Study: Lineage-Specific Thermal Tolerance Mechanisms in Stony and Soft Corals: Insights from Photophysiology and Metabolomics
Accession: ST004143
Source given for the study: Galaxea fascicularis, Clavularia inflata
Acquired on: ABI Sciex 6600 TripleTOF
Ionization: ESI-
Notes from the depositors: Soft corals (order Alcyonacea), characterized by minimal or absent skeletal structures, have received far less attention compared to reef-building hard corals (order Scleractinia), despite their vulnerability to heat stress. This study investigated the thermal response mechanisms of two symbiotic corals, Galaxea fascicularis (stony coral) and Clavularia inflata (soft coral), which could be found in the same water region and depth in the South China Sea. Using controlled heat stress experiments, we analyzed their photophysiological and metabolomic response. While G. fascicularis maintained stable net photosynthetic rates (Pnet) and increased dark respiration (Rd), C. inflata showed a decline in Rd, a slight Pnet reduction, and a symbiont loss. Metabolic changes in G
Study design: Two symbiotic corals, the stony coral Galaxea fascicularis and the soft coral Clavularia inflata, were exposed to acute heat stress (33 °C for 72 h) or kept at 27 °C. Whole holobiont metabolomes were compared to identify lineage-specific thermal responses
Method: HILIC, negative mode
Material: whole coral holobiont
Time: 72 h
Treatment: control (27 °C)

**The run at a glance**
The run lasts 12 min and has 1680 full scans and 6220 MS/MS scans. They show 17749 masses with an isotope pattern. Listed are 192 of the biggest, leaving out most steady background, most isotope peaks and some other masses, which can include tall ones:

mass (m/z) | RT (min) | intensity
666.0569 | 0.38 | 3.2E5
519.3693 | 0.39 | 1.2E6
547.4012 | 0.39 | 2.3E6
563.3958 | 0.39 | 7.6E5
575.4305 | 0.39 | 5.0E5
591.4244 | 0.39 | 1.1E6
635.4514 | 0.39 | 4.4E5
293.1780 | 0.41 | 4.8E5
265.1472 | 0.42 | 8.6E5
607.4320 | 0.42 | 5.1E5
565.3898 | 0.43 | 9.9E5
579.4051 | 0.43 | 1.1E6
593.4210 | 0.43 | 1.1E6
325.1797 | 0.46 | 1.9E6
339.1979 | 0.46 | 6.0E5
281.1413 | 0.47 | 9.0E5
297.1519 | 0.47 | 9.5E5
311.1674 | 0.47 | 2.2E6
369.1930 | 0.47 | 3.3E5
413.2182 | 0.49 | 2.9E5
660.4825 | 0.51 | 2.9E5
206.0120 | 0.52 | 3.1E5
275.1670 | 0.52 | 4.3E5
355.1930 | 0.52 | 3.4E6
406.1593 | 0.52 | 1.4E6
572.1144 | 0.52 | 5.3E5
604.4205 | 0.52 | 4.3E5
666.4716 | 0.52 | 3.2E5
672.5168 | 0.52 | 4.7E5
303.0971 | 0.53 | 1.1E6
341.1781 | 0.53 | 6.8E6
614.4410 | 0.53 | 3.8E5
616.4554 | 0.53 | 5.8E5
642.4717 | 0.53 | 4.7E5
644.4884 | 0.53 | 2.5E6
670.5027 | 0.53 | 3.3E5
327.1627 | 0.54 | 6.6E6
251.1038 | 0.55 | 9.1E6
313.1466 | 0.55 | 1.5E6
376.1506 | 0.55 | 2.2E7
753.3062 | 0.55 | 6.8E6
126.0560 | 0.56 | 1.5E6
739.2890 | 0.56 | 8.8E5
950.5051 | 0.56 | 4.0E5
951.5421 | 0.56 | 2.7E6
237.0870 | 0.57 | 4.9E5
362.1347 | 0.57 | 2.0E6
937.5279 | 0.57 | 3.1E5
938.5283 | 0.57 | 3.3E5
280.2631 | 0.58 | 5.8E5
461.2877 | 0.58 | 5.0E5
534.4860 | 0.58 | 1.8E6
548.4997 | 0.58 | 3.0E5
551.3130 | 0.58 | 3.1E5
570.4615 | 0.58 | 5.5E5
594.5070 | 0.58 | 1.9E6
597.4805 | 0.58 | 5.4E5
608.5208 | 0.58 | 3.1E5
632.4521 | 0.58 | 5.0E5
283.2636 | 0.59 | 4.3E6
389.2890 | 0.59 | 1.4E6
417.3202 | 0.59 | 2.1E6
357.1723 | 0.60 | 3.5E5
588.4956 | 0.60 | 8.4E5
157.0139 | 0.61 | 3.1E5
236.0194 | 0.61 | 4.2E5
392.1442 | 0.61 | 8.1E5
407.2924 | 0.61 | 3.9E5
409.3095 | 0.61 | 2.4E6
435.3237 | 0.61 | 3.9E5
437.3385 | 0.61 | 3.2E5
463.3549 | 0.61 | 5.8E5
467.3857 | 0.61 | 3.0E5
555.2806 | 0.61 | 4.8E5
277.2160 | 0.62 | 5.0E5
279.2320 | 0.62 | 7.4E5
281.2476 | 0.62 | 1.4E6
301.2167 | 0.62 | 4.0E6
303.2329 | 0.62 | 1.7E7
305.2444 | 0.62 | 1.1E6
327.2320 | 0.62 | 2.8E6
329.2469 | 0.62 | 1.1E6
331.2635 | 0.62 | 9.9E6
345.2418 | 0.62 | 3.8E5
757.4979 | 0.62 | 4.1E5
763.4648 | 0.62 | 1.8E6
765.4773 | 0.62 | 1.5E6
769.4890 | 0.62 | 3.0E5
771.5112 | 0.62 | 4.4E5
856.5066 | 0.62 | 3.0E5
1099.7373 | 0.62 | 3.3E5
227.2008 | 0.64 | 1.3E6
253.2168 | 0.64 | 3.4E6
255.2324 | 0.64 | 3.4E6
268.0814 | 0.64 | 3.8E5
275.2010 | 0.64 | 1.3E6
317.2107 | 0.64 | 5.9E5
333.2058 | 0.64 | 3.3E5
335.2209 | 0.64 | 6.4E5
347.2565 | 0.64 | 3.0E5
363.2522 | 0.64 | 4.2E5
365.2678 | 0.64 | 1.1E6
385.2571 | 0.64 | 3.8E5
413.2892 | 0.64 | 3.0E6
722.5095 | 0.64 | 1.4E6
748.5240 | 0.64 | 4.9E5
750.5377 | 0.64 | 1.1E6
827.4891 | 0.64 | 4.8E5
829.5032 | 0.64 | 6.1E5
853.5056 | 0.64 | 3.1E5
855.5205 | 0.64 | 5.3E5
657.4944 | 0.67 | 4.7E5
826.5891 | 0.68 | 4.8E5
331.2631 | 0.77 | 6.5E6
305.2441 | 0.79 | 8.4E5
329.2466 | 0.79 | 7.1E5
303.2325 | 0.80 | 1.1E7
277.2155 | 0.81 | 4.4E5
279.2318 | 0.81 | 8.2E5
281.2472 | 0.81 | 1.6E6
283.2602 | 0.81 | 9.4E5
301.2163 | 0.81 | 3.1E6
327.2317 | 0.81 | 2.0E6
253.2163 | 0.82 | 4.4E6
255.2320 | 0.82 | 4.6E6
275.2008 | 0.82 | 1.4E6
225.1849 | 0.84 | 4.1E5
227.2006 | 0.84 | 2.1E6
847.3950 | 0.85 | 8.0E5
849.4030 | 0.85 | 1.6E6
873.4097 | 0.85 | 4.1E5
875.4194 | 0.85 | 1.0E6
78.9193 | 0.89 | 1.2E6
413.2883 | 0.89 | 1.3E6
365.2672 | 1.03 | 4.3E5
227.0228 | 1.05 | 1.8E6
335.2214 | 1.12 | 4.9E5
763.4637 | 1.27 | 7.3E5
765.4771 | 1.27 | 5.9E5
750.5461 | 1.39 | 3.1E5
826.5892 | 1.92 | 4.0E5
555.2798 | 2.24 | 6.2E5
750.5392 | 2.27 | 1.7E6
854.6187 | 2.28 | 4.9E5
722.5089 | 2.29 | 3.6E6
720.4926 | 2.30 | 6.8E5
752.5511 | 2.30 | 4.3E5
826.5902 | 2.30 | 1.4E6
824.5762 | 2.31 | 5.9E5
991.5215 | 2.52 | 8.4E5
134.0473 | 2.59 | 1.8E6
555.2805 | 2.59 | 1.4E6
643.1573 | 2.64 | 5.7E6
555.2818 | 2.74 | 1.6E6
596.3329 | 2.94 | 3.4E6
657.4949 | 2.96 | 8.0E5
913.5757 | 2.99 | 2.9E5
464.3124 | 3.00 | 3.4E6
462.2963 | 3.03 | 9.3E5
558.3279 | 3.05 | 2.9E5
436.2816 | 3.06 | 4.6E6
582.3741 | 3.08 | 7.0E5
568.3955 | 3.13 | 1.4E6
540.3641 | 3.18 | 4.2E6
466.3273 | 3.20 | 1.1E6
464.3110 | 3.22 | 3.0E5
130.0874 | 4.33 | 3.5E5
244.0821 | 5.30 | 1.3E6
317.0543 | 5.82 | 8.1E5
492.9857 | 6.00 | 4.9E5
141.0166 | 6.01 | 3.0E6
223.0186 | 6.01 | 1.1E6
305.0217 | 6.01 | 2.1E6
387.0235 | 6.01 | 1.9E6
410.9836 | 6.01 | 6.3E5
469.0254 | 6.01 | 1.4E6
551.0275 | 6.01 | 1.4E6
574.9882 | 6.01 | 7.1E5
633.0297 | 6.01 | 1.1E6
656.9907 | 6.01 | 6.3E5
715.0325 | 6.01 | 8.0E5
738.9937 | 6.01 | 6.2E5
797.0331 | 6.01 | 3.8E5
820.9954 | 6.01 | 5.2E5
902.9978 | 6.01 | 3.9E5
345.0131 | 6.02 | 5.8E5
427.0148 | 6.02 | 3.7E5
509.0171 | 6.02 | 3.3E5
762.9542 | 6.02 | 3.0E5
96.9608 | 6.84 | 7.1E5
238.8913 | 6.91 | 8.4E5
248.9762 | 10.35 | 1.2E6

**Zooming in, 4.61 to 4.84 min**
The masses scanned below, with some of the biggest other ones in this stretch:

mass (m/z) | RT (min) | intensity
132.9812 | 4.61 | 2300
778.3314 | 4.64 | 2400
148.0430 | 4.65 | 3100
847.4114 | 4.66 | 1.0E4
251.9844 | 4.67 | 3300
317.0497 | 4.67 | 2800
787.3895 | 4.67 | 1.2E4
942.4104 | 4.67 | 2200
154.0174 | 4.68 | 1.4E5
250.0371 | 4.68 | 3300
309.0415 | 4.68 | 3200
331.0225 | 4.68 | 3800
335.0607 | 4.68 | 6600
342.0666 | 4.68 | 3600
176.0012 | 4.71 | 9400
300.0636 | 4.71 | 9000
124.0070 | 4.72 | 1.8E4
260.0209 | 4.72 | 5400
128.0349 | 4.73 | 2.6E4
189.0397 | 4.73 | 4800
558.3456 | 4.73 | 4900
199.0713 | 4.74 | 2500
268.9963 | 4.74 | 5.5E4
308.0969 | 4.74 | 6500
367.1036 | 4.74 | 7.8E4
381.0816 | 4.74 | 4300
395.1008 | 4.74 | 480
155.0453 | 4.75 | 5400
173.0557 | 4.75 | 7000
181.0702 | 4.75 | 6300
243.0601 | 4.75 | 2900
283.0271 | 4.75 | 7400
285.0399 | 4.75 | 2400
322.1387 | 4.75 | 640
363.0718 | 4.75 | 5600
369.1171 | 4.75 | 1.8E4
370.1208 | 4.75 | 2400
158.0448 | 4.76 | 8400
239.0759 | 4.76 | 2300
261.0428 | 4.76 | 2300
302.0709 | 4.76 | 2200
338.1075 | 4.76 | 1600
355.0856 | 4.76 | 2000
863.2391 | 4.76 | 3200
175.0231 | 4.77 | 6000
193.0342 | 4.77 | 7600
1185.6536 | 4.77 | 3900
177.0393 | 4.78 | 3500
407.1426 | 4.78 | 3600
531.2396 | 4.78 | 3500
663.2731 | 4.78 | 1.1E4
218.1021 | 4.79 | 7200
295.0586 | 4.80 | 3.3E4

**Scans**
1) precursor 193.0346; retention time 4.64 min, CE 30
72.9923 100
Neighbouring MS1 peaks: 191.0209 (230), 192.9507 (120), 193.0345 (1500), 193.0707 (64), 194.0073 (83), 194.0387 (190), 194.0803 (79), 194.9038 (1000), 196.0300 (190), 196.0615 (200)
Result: Composition C6H9O7-; not identified further. Confidence 0.96.

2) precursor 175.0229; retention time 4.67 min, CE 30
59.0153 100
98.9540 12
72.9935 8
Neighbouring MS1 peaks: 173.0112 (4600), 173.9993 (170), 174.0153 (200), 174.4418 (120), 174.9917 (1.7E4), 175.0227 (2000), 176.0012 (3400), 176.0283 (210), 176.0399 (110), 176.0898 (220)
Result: Ion C6H7O6-, likely [M-H]- of C6H8O6; structure open. A better scan would help confirm this. Confidence 0.85. The spectrum may be mixed.

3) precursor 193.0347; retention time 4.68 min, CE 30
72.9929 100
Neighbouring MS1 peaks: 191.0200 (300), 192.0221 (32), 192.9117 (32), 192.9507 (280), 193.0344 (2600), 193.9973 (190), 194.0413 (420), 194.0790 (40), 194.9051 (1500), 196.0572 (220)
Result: Ion C6H9O7-, likely [M-H]- of C6H10O7; structure open. Confidence 0.79.
Candidates for C6H10O7 [M-H]-, with the chance of each:
Glucuronic acid, O=C(O)C1OC(O)C(O)C(O)C1O: 15%
5-Keto-D-gluconate, O=C(O)C(O)C(O)C(O)C(=O)CO: 11%
something else: 74%

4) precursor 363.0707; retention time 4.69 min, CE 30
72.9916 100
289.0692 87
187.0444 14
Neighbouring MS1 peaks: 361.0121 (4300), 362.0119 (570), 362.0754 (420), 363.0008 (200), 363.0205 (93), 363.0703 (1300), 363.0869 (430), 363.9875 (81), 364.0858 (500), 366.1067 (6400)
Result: Losses from the precursor: C2H2O3 to 289.0692. Peaks explained: 289.0692 C15H13O6-, 72.9916 C2HO3-. Best ion formula, uncertain: C17H15O9-. Confidence 0.87.

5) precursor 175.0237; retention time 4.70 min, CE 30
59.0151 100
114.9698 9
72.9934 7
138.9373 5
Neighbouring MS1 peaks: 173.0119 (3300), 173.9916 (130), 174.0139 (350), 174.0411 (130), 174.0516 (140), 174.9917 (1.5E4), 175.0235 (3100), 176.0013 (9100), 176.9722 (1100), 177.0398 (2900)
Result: Ion C6H7O6-, likely [M-H]- of C6H8O6; structure open. A better scan would help confirm this. Confidence 0.85. The spectrum may be mixed.

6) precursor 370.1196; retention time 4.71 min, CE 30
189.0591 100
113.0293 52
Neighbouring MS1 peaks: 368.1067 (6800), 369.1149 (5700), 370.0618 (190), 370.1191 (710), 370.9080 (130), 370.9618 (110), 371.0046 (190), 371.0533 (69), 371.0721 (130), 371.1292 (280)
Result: Composition C17H21O9-; not identified further. What was isolated is the M+1 isotope of that ion.

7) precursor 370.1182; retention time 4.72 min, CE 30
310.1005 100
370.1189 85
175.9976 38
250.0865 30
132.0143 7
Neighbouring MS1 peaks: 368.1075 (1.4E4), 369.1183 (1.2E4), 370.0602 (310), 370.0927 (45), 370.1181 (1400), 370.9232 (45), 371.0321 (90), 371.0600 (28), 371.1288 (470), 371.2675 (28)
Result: Losses from the precursor: C2H4O2 to 310.1005. Composition C17H21O9-; not identified further. What was isolated is the M+1 isotope of that ion.

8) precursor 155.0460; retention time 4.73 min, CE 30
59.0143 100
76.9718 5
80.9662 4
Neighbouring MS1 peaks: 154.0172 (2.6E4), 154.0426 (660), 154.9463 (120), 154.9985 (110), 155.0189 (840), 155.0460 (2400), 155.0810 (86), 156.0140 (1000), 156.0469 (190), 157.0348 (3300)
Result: Best ion formula, uncertain: C6H7N2O3-. Another ion of the same compound would help confirm this. Confidence 0.87.

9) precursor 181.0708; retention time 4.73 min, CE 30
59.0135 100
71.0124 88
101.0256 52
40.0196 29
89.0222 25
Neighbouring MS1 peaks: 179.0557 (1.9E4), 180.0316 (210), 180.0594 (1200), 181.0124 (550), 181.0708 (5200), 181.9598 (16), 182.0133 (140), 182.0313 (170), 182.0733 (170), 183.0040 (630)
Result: [M-H]- of C6H14O6; a weak lead is Mannitol, OCC(O)C(O)C(O)C(O)CO or something close to it. Confidence 0.64.
Candidates, with the chance of each:
Mannitol, OCC(O)C(O)C(O)C(O)CO as [M-H]-: 43%
Erythritol, OCC(O)C(O)CO as [M+CH3COO]-: 5%
hexane-1,1,2,4,5,6-hexol, OCC(O)C(O)CC(O)C(O)O as [M-H]-: 5%
something else: 47%

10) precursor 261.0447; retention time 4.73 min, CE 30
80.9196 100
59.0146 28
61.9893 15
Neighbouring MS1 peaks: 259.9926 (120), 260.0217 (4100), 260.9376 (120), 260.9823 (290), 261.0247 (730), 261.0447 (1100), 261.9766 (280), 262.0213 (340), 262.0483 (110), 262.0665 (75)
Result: Reads as inorganic or metal-containing ion. Confidence 0.80. The spectrum may be mixed.

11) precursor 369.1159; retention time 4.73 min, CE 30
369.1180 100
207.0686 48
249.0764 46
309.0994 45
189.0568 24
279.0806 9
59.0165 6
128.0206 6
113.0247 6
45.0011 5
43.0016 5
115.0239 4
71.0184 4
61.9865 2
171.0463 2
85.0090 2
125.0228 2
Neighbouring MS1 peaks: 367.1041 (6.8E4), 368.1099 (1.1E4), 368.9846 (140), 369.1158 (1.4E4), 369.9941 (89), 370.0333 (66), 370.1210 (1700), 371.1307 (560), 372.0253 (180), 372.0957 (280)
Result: Losses from the precursor: C6H12O6 to 189.0568. Ion C17H21O9-, likely [M-H]- of C17H22O9; structure open. Confidence 0.88.

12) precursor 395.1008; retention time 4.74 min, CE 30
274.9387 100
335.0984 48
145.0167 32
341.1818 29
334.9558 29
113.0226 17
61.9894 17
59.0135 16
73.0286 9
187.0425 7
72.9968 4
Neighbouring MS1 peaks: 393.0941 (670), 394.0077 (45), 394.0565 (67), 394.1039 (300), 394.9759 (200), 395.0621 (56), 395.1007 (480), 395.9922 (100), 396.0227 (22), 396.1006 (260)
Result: By mass alone: 73.0286 C3H5O2-, 59.0135 C2H3O2-.

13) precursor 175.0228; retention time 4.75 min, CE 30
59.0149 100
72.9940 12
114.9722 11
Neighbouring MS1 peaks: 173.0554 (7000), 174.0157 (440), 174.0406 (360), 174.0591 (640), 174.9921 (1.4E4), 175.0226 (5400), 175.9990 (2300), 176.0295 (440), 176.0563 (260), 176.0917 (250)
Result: Composition C6H7O6-; not identified further. A better scan would help confirm this. Confidence 0.97. The spectrum may be mixed.

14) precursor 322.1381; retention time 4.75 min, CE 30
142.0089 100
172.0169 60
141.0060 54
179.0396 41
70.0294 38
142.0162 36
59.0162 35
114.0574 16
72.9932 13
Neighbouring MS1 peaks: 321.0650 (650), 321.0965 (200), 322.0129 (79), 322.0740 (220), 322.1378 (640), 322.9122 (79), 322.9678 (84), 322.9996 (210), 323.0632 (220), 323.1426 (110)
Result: By mass alone: 114.0574 C5H8NO2-, 72.9932 C2HO3-, 70.0294 C3H4NO-.

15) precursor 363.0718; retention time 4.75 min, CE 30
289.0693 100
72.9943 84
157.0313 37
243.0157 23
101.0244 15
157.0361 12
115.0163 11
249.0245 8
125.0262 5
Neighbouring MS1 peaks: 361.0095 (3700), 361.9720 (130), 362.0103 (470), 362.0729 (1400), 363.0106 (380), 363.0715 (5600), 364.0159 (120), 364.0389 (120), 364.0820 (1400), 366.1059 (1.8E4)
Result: Best ion formula, uncertain: C17H15O9-. A better scan would help confirm this. Confidence 0.85.

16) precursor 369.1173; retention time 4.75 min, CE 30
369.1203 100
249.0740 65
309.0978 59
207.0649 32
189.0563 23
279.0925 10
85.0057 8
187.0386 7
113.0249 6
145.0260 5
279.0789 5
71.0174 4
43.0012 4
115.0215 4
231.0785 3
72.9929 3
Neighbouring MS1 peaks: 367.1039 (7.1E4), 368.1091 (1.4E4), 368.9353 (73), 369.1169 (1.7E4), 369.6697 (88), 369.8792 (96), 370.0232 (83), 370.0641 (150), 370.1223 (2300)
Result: Composition C17H21O9-; not identified further. Confidence 0.95.

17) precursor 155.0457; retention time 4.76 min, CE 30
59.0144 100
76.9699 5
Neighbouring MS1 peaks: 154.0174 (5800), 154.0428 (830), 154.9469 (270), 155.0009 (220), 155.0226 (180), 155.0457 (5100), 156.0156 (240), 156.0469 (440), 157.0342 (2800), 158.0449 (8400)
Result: Composition C6H7N2O3-; not identified further. Another ion of the same compound would help confirm this. Confidence 0.93.

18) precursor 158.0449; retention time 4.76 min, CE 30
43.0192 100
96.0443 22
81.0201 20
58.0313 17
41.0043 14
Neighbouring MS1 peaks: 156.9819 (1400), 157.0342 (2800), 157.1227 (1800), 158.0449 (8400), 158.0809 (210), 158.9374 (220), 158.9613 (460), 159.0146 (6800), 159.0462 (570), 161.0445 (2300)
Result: Ion C6H8NO4-, likely [M-H]- of C6H9NO4; structure open. Confidence 0.72.
Candidates for C6H9NO4 [M-H]-, with the chance of each:
3-hydroxy-6-oxopiperidine-2-carboxylic acid, O=C1CCC(O)C(C(=O)O)N1: 28%
2-(4-hydroxy-2-oxopyrrolidin-1-yl)acetic acid, O=C(O)CN1CC(O)CC1=O: 5%
1-formyl-3-hydroxypyrrolidine-2-carboxylic acid, O=CN1CCC(O)C1C(=O)O: 5%
something else: 62%

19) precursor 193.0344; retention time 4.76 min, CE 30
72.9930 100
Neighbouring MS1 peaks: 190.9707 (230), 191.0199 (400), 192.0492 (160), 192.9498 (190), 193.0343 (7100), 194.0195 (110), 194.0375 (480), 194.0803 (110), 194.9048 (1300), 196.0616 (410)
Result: Best ion formula, uncertain: C6H9O7-. Confidence 0.79.

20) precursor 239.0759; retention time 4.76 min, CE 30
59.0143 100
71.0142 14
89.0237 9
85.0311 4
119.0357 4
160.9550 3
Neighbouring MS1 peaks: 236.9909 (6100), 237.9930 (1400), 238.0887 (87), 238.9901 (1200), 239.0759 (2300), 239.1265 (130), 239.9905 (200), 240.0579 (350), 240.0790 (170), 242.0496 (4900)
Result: Losses from the precursor: C6H12O6 to 59.0143. Composition C8H15O8-; not identified further. A better scan would help confirm this. Confidence 0.97.
Candidates for C8H16O8 [M-H]-, with the chance of each:
2-(2,2-dihydroxyethoxy)-6-(hydroxymethyl)oxane-3,4,5-triol, OCC1OC(OCC(O)O)C(O)C(O)C1O: 10%
glycero-galacto-Octulose, OCC(O)C1OC(O)(CO)C(O)C(O)C1O: 6%
2-(1,2-dihydroxyethoxy)-6-(hydroxymethyl)oxane-3,4,5-triol, OCC(O)OC1OC(CO)C(O)C(O)C1O: 4%
6-(1,2,3-trihydroxypropyl)oxane-2,3,4,5-tetrol, OCC(O)C(O)C1OC(O)C(O)C(O)C1O: 4%
something else: 76%

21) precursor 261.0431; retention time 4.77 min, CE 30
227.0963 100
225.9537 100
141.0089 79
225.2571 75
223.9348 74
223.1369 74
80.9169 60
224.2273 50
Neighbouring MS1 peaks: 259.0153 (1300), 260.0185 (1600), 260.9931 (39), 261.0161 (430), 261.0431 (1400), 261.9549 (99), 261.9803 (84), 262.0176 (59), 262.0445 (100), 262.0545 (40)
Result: Reads as inorganic or metal-containing ion. A better scan would help confirm this. Confidence 0.78.

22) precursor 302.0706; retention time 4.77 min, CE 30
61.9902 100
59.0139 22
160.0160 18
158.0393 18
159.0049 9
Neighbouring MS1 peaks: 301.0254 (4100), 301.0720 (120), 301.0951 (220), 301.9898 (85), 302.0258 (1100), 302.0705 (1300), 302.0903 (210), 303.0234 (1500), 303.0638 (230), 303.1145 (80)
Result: Best ion formula, uncertain: C8H16NO11-. Another ion of the same compound would help confirm this. Some main peaks are unassigned, so the spectrum may be mixed. The spectrum may be mixed.

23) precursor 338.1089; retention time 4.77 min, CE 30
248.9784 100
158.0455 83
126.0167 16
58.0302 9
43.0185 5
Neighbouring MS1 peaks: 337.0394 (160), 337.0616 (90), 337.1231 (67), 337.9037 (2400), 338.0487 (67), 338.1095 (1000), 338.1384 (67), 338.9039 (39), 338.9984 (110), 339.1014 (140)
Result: Losses from the precursor: C6H12O6 to 158.0455. By mass alone: 58.0302 C2H4NO-. The spectrum may be mixed.

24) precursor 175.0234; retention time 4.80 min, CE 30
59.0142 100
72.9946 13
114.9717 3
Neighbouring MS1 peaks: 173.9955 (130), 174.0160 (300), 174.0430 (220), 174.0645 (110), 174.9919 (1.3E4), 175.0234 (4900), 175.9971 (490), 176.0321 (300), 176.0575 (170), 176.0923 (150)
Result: Composition C6H7O6-; not identified further. A better scan would help confirm this. Confidence 0.95. The spectrum may be mixed.

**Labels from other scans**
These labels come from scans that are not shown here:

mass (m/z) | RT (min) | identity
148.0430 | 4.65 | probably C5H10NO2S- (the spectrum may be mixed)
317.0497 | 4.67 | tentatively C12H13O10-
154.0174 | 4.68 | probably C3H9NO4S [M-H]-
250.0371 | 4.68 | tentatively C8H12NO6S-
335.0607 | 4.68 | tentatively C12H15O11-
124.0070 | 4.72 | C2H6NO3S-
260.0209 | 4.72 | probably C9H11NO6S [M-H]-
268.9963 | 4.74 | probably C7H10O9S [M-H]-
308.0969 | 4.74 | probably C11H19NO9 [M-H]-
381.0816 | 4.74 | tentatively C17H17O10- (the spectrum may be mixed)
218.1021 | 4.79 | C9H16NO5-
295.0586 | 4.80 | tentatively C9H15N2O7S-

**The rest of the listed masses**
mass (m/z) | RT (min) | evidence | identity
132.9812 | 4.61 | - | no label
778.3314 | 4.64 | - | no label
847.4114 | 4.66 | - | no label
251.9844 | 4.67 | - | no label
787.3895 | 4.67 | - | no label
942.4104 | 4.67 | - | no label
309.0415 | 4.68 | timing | probably [2M-H]- of the molecule that gives 154.0174 (C3H9NO4S)
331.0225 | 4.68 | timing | probably [2M+Na-2H]- of the molecule that gives 154.0174 (C3H9NO4S)
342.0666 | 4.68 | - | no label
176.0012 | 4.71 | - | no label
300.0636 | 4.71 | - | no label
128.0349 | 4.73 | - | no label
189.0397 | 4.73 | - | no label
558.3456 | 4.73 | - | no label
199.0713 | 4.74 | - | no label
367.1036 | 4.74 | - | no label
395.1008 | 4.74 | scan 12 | no label
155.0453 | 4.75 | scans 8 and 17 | tentatively C6H7N2O3-
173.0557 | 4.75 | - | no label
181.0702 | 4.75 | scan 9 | tentatively Mannitol or an isomer, C6H14O6 [M-H]-
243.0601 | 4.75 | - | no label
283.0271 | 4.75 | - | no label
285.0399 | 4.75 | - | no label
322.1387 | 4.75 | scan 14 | no label
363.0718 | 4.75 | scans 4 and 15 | tentatively C17H15O9-
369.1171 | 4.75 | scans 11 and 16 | probably C17H22O9 [M-H]-
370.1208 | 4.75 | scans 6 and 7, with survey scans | probably an isotope peak of 369.1171
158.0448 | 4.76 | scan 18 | probably C6H9NO4 [M-H]-
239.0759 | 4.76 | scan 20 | probably C8H15O8-
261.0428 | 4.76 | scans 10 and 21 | probably an inorganic or metal-containing ion
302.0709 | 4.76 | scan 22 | tentatively C8H16NO11- (the spectrum may be mixed)
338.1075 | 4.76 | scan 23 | no label
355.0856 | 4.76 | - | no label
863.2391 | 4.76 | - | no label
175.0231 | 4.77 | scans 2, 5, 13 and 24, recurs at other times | probably C6H8O6 [M-H]- (the spectrum may be mixed) (perhaps background, or a peak's tail)
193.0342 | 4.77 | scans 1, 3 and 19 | probably C6H10O7 [M-H]-
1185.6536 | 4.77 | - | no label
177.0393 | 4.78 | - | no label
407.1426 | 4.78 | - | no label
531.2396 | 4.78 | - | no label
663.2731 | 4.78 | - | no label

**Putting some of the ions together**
- At 4.68 min, 3 masses probably come from one molecule, C3H9NO4S: 154.0174 [M-H]-, 309.0415 [2M-H]- and 331.0225 [2M+Na-2H]-.